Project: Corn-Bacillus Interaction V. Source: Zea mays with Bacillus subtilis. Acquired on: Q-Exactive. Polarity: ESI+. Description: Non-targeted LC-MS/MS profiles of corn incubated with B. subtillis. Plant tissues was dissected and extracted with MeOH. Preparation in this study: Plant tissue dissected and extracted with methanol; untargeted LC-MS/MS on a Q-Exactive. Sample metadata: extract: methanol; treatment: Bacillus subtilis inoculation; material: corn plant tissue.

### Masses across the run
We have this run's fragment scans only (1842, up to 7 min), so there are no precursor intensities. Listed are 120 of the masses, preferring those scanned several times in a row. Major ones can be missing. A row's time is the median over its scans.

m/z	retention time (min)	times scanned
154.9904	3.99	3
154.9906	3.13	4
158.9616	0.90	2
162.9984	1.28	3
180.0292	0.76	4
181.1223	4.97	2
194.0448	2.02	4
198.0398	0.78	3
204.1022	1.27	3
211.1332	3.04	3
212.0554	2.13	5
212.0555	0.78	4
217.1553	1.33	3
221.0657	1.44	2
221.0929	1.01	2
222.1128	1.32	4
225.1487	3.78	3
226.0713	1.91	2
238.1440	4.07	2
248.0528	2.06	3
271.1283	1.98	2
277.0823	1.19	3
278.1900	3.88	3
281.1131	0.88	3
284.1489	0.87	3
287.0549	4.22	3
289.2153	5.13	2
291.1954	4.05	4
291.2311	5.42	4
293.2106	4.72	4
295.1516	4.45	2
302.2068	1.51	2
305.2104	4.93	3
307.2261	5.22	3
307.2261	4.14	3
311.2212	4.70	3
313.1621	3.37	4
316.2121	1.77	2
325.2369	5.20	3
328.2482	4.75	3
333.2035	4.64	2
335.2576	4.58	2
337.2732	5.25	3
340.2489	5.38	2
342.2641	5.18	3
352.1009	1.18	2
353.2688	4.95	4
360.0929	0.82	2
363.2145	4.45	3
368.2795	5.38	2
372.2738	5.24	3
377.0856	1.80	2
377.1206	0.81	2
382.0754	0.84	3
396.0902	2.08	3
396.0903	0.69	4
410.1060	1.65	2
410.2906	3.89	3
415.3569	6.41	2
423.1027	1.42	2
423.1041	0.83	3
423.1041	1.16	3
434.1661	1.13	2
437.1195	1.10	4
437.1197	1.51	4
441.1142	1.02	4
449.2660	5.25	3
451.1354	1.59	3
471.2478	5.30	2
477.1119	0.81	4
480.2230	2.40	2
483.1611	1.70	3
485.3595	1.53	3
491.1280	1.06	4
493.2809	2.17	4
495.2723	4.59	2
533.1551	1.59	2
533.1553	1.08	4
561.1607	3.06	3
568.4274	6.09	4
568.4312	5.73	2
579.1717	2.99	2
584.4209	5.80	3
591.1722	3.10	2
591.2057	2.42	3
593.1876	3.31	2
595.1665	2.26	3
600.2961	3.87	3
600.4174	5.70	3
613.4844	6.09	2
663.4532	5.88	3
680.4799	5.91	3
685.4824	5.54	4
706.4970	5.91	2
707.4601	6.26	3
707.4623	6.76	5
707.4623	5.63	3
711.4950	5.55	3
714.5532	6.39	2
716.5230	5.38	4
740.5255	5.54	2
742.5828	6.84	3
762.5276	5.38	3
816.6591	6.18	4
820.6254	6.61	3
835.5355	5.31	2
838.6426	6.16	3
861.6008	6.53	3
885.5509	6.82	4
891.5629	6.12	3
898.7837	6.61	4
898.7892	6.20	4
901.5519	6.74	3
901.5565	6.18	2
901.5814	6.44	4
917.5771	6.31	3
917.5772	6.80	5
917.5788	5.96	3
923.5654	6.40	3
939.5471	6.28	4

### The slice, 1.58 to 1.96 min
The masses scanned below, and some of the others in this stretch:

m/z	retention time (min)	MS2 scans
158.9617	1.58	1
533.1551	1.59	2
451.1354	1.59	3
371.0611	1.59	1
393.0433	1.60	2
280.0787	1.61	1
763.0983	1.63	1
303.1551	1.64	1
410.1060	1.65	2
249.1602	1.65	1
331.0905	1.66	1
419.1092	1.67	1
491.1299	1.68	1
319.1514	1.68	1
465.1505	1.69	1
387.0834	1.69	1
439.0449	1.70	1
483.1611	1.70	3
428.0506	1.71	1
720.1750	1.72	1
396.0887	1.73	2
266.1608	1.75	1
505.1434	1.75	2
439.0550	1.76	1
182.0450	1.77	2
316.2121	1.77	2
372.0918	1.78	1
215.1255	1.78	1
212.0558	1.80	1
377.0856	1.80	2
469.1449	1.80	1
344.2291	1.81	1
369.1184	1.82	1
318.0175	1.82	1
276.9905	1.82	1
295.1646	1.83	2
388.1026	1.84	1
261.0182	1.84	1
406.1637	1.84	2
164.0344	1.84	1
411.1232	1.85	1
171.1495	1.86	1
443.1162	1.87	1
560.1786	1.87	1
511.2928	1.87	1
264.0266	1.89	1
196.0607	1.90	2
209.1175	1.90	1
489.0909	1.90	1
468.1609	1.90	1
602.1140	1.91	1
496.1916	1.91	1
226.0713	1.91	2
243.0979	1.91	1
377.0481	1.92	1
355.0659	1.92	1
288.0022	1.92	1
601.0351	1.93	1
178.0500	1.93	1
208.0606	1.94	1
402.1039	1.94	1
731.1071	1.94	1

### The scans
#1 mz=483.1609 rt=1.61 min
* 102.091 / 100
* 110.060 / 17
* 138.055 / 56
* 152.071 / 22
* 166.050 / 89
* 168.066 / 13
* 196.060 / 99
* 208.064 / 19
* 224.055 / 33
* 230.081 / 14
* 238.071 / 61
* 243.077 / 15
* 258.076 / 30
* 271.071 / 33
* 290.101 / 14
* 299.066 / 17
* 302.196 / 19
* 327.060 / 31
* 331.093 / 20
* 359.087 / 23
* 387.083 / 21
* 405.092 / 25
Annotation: Formula candidates: C21H27N2O11+, score 0.19. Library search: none.

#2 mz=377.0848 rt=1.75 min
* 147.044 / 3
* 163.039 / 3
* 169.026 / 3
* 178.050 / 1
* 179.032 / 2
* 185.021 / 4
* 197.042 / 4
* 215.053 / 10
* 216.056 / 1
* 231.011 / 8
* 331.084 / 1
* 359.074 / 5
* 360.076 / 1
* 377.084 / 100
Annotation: [M+Na]+ of C16H18O9. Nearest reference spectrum Chlorogenic Acid, O=C(C=Cc1ccc(O)c(O)c1)OC1CC(O)(C(=O)O)CC(O)C1O; the fit is partial, so an isomer is as likely.
Fragment ions: 163.039 C9H7O3+; 179.032 C7H8NaO4+; 185.021 C9H6NaO3+; 197.042 C7H10NaO5+; 215.053 C7H12NaO6+; 359.074 C16H16NaO8+ (loss of H2O); 377.084 C16H18NaO9+ precursor

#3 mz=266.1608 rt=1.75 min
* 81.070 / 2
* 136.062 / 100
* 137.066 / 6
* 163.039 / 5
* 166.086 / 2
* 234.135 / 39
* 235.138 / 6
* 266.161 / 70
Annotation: C12H20N5O2+; most likely C12H19N5O2 as [M+H]+. No structure assigned.
Fragment ions: 136.062 C5H6N5+; 234.135 C11H16N5O+ (loss of CH4O); 266.161 C12H20N5O2+ precursor

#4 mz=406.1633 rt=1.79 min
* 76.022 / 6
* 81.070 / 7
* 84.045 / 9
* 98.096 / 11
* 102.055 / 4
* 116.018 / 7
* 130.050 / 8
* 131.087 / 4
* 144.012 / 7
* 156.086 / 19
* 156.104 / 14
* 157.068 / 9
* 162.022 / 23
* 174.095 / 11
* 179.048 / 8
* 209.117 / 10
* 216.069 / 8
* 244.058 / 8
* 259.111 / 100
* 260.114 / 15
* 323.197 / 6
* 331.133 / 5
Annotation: C16H28N3O7S+; most likely C16H27N3O7S as [M+H]+. No structure assigned.
Structure candidates for C16H27N3O7S [M+H]+, most likely first: CCCC(CC=O)SCC(NC(=O)CCC(N)C(=O)O)C(=O)NCC(=O)O 0.37; none of these 0.63
Fragment ions: 76.022 C2H6NS+; 81.070 C6H9+; 84.045 C4H6NO+; 98.096 C6H12N+; 102.055 C4H8NO2+; 130.050 C5H8NO3+; 144.012 C5H6NO2S+; 157.068 C8H13OS+; 162.022 C5H8NO3S+; 174.095 C8H16NOS+; 209.117 C12H17O3+; 216.069 C9H14NO3S+; 259.111 C11H19N2O3S+; 331.133 C14H23N2O5S+ (loss of C2H5NO2)

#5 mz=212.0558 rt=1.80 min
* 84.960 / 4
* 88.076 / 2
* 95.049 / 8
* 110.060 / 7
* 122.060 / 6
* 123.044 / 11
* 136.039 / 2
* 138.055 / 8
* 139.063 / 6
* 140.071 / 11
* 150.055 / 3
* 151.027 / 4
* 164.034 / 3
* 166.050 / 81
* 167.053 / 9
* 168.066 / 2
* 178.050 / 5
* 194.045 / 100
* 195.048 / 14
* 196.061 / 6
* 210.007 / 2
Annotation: Tentatively DIMBOA, COc1ccc2c(c1)OC(O)C(=O)N2O (C9H9NO5, [M+H]+).
Structure candidates for C9H9NO5 [M+H]+, most likely first: DIMBOA, COc1ccc2c(c1)OC(O)C(=O)N2O 0.57; N-hydroxy-N-(2-hydroxy-4-methoxyphenyl)-2-oxoacetamide, COc1ccc(N(O)C(=O)C=O)c(O)c1 0.04; none of these 0.39
Fragment ions: 95.049 C6H7O+; 110.060 C6H8NO+; 122.060 C7H8NO+ (loss of C2H2O4); 123.044 C7H7O2+ (loss of C2H3NO3); 138.055 C7H8NO2+ (loss of C2H2O3); 140.071 C7H10NO2+ (loss of C2O3); 166.050 C8H8NO3+ (loss of CH2O2); 194.045 C9H8NO4+ (loss of H2O)

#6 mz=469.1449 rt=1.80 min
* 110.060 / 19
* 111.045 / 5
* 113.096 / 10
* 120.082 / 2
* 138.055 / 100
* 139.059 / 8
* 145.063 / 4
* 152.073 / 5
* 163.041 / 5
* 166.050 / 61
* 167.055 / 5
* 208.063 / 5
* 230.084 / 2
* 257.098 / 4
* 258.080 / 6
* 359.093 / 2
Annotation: Likely metal adduct ion.

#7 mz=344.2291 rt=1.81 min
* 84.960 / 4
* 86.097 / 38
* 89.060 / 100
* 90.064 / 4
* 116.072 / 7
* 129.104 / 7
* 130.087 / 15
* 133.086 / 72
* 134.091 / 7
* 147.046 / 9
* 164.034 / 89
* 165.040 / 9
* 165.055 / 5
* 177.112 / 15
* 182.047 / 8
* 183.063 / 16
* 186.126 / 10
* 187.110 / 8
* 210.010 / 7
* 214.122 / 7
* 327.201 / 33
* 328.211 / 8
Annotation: The ion is C14H34NO8+.
Fragment ions: 89.060 C4H9O2+; 133.086 C6H13O3+; 165.055 C9H9O3+; 177.112 C8H17O4+; 327.201 C14H31O8+ (loss of NH3)

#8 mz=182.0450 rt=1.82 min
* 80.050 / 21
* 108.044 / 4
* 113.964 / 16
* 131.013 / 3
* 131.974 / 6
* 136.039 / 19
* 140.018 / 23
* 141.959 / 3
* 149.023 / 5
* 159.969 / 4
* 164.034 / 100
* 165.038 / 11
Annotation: Likely DIBOA, O=C1C(O)Oc2ccccc2N1O or a close isomer (C8H7NO4, [M+H]+).
Structure candidates for C8H7NO4 [M+H]+, most likely first: DIBOA, O=C1C(O)Oc2ccccc2N1O 0.36; O=C1Nc2ccc(O)cc2OC1O 0.04; none of these 0.60
Fragment ions: 80.050 C5H6N+; 108.044 C6H6NO+ (loss of C2H2O3); 136.039 C7H6NO2+ (loss of CH2O2); 164.034 C8H6NO3+ (loss of H2O)

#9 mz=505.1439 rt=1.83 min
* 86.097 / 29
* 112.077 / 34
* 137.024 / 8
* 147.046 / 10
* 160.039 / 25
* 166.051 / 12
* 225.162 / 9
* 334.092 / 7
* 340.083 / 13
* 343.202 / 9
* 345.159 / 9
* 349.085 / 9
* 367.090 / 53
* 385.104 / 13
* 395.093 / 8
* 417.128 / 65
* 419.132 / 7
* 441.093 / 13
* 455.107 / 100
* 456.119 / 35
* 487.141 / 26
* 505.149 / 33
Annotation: By mass alone: 86.097 C5H12N+. No formula scored well. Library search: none.

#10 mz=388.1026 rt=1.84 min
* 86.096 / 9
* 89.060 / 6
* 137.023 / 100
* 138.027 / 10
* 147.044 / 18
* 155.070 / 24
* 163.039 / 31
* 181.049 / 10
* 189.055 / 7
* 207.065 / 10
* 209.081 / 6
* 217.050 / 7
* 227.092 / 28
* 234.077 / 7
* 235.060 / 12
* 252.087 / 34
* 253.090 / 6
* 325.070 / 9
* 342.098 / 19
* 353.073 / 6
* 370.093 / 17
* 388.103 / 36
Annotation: C19H18NO8+; most likely C19H17NO8 as [M+H]+. No structure assigned.
Fragment ions: 89.060 C4H9O2+; 137.023 C7H5O3+; 147.044 C9H7O2+; 155.070 C8H11O3+; 163.039 C9H7O3+; 181.049 C9H9O4+; 189.055 C11H9O3+; 207.065 C11H11O4+; 209.081 C11H13O4+; 217.050 C12H9O4+; 234.077 C12H12NO4+; 235.060 C12H11O5+; 252.087 C12H14NO5+; 325.070 C18H13O6+ (loss of CH5NO2); 342.098 C18H16NO6+ (loss of CH2O2); 370.093 C19H16NO7+ (loss of H2O); 388.103 C19H18NO8+ precursor

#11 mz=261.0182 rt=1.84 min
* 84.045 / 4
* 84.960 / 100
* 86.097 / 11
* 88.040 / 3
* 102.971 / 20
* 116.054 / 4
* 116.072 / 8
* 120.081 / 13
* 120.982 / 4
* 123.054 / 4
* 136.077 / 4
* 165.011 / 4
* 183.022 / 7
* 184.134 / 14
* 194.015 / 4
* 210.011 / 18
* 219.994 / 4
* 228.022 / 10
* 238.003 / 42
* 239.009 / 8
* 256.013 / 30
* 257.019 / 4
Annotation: Probably not a sample metabolite as such: calcium adduct ion, CaC10H9N2O4+.

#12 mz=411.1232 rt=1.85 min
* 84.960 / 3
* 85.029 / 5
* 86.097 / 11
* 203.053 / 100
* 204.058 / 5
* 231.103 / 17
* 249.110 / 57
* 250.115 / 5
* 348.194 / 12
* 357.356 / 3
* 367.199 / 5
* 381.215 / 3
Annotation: By mass alone: 86.097 C5H12N+, 85.029 C4H5O2+. Formula candidates: C18H23N2O7S+, score 0.11. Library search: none.

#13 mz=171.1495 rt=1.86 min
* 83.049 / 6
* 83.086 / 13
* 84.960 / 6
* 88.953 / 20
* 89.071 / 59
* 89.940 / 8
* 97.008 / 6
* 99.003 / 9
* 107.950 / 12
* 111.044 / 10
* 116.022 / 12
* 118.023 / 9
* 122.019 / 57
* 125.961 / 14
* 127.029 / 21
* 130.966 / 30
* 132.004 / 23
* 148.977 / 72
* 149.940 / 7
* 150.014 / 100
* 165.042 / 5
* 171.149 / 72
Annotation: Tentative composition C9H19N2O+. The call may need more than this one scan. Much of the strong signal is not assigned to this ion.

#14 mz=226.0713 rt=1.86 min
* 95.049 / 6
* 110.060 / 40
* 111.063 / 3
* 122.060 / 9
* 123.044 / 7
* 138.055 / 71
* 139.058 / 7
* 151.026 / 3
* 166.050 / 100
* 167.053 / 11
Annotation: Tentative: HDMBOA (C10H11NO5, [M+H]+), COc1ccc2c(c1)OC(O)C(=O)N2OC, or a close isomer.
Fragment ions: 110.060 C6H8NO+; 122.060 C7H8NO+; 138.055 C7H8NO2+ (loss of C3H4O3); 166.050 C8H8NO3+ (loss of C2H4O2)

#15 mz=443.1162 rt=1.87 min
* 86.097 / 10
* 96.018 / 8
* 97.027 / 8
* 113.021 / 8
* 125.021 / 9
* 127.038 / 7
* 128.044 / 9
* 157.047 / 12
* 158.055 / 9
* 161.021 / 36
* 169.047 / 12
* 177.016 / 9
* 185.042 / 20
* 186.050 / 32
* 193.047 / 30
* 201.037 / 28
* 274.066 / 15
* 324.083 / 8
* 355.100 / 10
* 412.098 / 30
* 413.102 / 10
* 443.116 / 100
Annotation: By mass alone: 96.018 C3H2N3O+, 86.097 C5H12N+. No formula scored well. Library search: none.

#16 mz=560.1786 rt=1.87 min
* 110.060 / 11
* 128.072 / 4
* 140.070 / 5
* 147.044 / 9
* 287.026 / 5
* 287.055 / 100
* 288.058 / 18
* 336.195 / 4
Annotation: Formula candidates: C27H30NO12+, score 0.21. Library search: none.

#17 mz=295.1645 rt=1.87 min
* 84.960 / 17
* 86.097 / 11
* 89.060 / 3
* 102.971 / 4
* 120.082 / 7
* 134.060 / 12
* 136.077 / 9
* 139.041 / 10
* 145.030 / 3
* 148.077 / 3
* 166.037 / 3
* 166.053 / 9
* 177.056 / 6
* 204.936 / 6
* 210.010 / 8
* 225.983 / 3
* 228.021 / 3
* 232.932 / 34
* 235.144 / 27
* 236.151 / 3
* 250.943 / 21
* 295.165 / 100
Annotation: The ion is C15H23N2O4+. A better scan would help confirm this.

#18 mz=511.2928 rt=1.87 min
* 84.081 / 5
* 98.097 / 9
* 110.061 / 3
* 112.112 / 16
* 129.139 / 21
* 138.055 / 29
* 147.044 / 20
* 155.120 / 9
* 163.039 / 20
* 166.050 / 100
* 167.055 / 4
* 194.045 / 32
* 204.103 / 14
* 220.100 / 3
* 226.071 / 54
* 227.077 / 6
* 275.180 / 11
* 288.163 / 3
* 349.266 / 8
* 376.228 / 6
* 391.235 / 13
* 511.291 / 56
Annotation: C28H39N4O5+; most likely C28H38N4O5 as [M+H]+. No structure assigned. A better scan would help confirm this.
Structure candidates for C28H38N4O5 [M+H]+, most likely first: NCCCNCCCCNCCCN(C(=O)C=Cc1ccc(O)cc1)C(=O)C=Cc1ccc(O)c(O)c1 0.19; O=C1CC(c2ccc(O)cc2)NCCCNCCCCN(C(=O)C=Cc2ccc(O)c(O)c2)CCCN1 (in silico) 0.05; none of these 0.76
Fragment ions: 84.081 C5H10N+; 98.097 C6H12N+; 112.112 C7H14N+; 129.139 C7H17N2+; 138.055 C7H8NO2+; 147.044 C9H7O2+; 163.039 C9H7O3+; 166.050 C8H8NO3+; 194.045 C9H8NO4+; 204.103 C12H14NO2+; 226.071 C10H12NO5+; 275.180 C21H23+; 349.266 C24H33N2+; 376.228 C25H30NO2+; 391.235 C20H31N4O4+; 511.291 C28H39N4O5+ precursor

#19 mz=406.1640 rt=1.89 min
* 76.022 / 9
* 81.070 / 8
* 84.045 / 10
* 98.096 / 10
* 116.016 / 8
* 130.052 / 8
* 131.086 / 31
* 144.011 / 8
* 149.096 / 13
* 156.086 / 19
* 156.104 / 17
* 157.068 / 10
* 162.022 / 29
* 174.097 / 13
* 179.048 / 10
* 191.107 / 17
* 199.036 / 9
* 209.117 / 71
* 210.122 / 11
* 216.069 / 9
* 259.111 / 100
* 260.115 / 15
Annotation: C16H28N3O7S+; most likely C16H27N3O7S as [M+H]+. No structure assigned. A better scan would help confirm this.
Structure candidates for C16H27N3O7S [M+H]+, most likely first: CCCC(CC=O)SCC(NC(=O)CCC(N)C(=O)O)C(=O)NCC(=O)O 0.30; none of these 0.70
Fragment ions: 76.022 C2H6NS+; 81.070 C6H9+; 84.045 C4H6NO+; 98.096 C6H12N+; 116.016 C4H6NOS+; 131.086 C10H11+; 144.011 C5H6NO2S+; 149.096 C10H13O+; 157.068 C8H13OS+; 162.022 C5H8NO3S+; 191.107 C12H15O2+; 199.036 C7H7N2O5+; 209.117 C12H17O3+; 216.069 C9H14NO3S+; 259.111 C11H19N2O3S+

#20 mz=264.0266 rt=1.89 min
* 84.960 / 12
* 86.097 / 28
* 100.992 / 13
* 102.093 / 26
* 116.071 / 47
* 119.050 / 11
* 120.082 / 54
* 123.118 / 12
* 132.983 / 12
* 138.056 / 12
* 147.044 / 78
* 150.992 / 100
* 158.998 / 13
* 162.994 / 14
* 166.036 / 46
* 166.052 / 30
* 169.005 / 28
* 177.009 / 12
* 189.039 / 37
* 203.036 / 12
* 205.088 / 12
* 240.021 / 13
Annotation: Elutes with scan 14, and the two masses fit one molecule, C10H11NO5, as [M+H]+ there and [M+K]+ here. The ion is then C10H11KNO5+.

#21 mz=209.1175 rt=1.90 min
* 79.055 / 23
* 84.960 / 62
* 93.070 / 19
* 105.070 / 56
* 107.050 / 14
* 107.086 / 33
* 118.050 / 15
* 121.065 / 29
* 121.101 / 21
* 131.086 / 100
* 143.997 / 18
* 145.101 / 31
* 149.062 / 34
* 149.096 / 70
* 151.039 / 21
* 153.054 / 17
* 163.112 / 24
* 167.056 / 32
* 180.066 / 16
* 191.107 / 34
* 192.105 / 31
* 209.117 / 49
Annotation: The ion is C12H17O3+.
Fragment ions: 79.055 C6H7+; 93.070 C7H9+; 105.070 C8H9+; 107.086 C8H11+; 121.065 C8H9O+ (loss of C4H8O2); 121.101 C9H13+ (loss of C3H4O3); 131.086 C10H11+ (loss of C2H6O3); 145.101 C11H13+ (loss of CH2O2 + H2O); 149.096 C10H13O+ (loss of C2H4O2); 151.039 C8H7O3+ (loss of C4H10); 153.054 C8H9O3+ (loss of C4H8); 163.112 C11H15O+ (loss of CH2O2); 191.107 C12H15O2+ (loss of H2O); 209.117 C12H17O3+ precursor

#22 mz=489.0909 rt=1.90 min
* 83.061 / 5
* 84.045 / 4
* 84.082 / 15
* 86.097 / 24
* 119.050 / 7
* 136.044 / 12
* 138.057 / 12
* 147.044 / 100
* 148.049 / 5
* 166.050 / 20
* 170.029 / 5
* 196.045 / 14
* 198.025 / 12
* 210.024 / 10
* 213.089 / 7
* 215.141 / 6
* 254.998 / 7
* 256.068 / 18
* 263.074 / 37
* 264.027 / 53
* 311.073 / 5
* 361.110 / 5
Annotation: Comes out with scan 14, and together they fit one molecule, C10H11NO5, as [M+H]+ there and [2M+K]+ here. Going by this scan only: By mass alone: 86.097 C5H12N+, 84.082 C5H10N+. No formula scored well. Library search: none.

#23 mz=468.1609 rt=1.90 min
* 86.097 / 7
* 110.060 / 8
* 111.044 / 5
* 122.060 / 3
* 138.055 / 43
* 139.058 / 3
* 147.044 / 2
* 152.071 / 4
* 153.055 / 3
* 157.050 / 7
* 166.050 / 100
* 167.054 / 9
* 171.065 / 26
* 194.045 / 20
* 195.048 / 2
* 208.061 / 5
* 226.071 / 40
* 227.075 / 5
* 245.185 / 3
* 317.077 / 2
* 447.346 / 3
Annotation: Elutes with scan 14, and the two masses fit one molecule, C10H11NO5, as [M+H]+ there and [2M+NH4]+ here. Tentatively HDMBOA, COc1ccc2c(c1)OC(O)C(=O)N2OC (C10H11NO5, [2M+NH4]+). This ion alone may not settle the call.
Fragment ions: 86.097 C5H12N+; 110.060 C6H8NO+; 111.044 C6H7O2+; 138.055 C7H8NO2+; 157.050 C7H9O4+; 166.050 C8H8NO3+; 171.065 C8H11O4+; 194.045 C9H8NO4+; 208.061 C10H10NO4+; 226.071 C10H12NO5+

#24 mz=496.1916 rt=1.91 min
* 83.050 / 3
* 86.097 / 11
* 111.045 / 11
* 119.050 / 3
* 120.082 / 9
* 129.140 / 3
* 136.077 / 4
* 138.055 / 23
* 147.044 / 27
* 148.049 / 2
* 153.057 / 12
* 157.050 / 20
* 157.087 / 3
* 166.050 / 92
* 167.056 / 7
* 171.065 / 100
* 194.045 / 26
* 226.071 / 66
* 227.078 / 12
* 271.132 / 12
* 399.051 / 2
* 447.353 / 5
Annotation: By mass alone: 111.045 C6H7O2+, 86.097 C5H12N+. No formula scored well. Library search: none.

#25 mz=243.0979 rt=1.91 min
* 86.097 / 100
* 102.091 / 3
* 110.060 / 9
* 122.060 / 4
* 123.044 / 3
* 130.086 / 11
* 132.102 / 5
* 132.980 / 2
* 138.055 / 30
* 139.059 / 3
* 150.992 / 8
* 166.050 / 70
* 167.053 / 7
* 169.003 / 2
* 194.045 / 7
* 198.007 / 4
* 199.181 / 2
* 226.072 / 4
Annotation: Appears at about the same time as scan 14, and the two masses fit one molecule, C10H11NO5, as [M+H]+ there and [M+NH4]+ here. So this ion is probably C10H15N2O5+.
Structure candidates for C10H11NO5 [M+NH4]+, most likely first: HDMBOA, COc1ccc2c(c1)OC(O)C(=O)N2OC 0.18; COC(=O)C(=O)Nc1cc(OC)ccc1O (in silico) 0.03; none of these 0.79
Fragment ions: 86.097 C5H12N+; 110.060 C6H8NO+; 122.060 C7H8NO+; 130.086 C6H12NO2+; 138.055 C7H8NO2+; 166.050 C8H8NO3+ (loss of C2H7NO2); 194.045 C9H8NO4+

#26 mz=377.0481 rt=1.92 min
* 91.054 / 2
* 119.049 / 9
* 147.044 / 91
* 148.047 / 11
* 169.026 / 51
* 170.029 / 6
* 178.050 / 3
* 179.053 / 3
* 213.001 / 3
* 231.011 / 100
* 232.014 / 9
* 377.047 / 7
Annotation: Tentatively O=C(O)CC(O)(C(=O)O)C(OC(=O)C=Cc1ccc(O)cc1)C(=O)O (C15H14O10, [M+Na]+).
Structure candidates for C15H14O10 [M+Na]+, most likely first: O=C(O)CC(O)(C(=O)O)C(OC(=O)C=Cc1ccc(O)cc1)C(=O)O 0.61; none of these 0.39
Fragment ions: 119.049 C8H7O+; 147.044 C9H7O2+; 169.026 C9H6NaO2+; 231.011 C6H8NaO8+; 377.047 C15H14NaO10+ precursor

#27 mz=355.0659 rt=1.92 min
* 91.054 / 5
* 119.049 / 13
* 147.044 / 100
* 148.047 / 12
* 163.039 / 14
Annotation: Appears at about the same time as scan 26, and the two masses fit one molecule, C15H14O10, as [M+Na]+ there and [M+H]+ here. So this ion is probably C15H15O10+.
Structure candidates for C15H14O10 [M+H]+, most likely first: O=C(O)CC(O)(C(=O)O)C(OC(=O)C=Cc1ccc(O)cc1)C(=O)O 0.48; none of these 0.52
Fragment ions: 91.054 C7H7+; 119.049 C8H7O+; 147.044 C9H7O2+; 163.039 C9H7O3+

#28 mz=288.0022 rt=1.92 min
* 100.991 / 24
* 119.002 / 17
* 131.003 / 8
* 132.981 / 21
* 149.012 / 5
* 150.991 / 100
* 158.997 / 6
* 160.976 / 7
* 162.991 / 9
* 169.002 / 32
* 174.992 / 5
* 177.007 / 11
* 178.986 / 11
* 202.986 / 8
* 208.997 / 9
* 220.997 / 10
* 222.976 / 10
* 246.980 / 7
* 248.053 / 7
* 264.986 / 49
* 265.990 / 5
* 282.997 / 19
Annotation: Probably not a sample metabolite as such: calcium adduct ion, CaC9H9N2O5Na+.

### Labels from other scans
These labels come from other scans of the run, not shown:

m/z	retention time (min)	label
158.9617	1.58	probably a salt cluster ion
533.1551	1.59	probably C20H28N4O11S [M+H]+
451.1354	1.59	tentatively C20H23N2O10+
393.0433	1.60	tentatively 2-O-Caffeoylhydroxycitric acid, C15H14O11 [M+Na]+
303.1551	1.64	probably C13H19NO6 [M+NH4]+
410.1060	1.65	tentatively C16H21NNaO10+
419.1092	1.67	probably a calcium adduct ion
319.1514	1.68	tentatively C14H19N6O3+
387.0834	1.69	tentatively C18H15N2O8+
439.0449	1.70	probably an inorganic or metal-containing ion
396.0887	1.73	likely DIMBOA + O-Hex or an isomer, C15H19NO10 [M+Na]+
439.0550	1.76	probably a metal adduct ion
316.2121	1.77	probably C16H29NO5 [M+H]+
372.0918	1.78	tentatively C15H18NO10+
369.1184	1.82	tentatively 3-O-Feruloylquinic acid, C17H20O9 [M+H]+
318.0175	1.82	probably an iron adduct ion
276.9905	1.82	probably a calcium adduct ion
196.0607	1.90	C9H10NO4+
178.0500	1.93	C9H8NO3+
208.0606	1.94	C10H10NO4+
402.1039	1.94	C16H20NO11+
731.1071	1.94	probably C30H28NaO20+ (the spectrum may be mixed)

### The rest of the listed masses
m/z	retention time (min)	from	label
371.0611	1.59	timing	probably [M+H]+ of the molecule that gives 393.0433 (tentatively 2-O-Caffeoylhydroxycitric acid)
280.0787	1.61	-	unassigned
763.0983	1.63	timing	probably [2M+Na]+ of the molecule that gives 393.0433 (tentatively 2-O-Caffeoylhydroxycitric acid)
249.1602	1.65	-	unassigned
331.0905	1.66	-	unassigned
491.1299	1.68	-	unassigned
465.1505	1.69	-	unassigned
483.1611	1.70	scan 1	unassigned
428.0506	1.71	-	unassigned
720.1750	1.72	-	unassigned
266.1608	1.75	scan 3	probably C12H19N5O2 [M+H]+
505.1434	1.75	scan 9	unassigned
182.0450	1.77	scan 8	likely DIBOA or an isomer, C8H7NO4 [M+H]+
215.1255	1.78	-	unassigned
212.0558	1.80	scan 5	tentatively DIMBOA, C9H9NO5 [M+H]+
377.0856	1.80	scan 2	tentatively Chlorogenic Acid or an isomer, C16H18O9 [M+Na]+
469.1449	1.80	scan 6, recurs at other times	probably a metal adduct ion (perhaps background, or a peak's tail)
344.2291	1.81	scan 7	C14H34NO8+
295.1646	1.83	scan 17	probably C15H23N2O4+
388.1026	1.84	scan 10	probably C19H17NO8 [M+H]+
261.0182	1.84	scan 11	probably a calcium adduct ion
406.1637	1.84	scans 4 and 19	probably C16H27N3O7S [M+H]+
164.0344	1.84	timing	probably [M+H-H2O]+ of the molecule that gives 182.0450 (likely DIBOA or an isomer)
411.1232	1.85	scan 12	unassigned
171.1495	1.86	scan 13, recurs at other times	tentatively C9H19N2O+ (the spectrum may be mixed) (perhaps background, or a peak's tail)
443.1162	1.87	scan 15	unassigned
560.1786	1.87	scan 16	unassigned
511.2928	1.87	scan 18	probably C28H38N4O5 [M+H]+
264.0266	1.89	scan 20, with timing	probably [M+K]+ of the molecule that gives 226.0713 (tentatively HDMBOA or an isomer)
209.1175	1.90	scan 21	C12H17O3+
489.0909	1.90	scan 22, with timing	probably [2M+K]+ of the molecule that gives 226.0713 (tentatively HDMBOA or an isomer)
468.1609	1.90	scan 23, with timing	probably [2M+NH4]+ of the molecule that gives 226.0713 (tentatively HDMBOA or an isomer)
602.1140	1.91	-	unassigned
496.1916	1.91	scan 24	unassigned
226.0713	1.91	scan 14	tentatively HDMBOA or an isomer, C10H11NO5 [M+H]+
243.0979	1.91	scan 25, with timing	probably [M+NH4]+ of the molecule that gives 226.0713 (tentatively HDMBOA or an isomer)
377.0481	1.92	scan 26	tentatively O=C(O)CC(O)(C(=O)O)C(OC(=O)C=Cc1ccc(O)cc1)C(=O)O, C15H14O10 [M+Na]+
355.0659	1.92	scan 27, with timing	probably [M+H]+ of the molecule that gives 377.0481 (C15H14O10)
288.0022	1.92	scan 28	probably a calcium adduct ion
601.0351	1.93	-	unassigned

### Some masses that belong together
- At 1.60 min, 3 masses probably come from one molecule, tentatively 2-O-Caffeoylhydroxycitric acid (C15H14O11): 393.0433 [M+Na]+, 371.0611 [M+H]+ and 763.0983 [2M+Na]+.
- At 1.77 min, 2 masses probably come from one molecule, likely DIBOA or an isomer (C8H7NO4): 182.0450 [M+H]+ and 164.0344 [M+H-H2O]+.
- At 1.91 min, 5 masses probably come from one molecule, tentatively HDMBOA or an isomer (C10H11NO5): 226.0713 [M+H]+, 243.0979 [M+NH4]+, 264.0266 [M+K]+, 468.1609 [2M+NH4]+ and 489.0909 [2M+K]+.
- At 1.92 min, 2 masses probably come from one molecule, tentatively O=C(O)CC(O)(C(=O)O)C(OC(=O)C=Cc1ccc(O)cc1)C(=O)O (C15H14O10): 377.0481 [M+Na]+ and 355.0659 [M+H]+.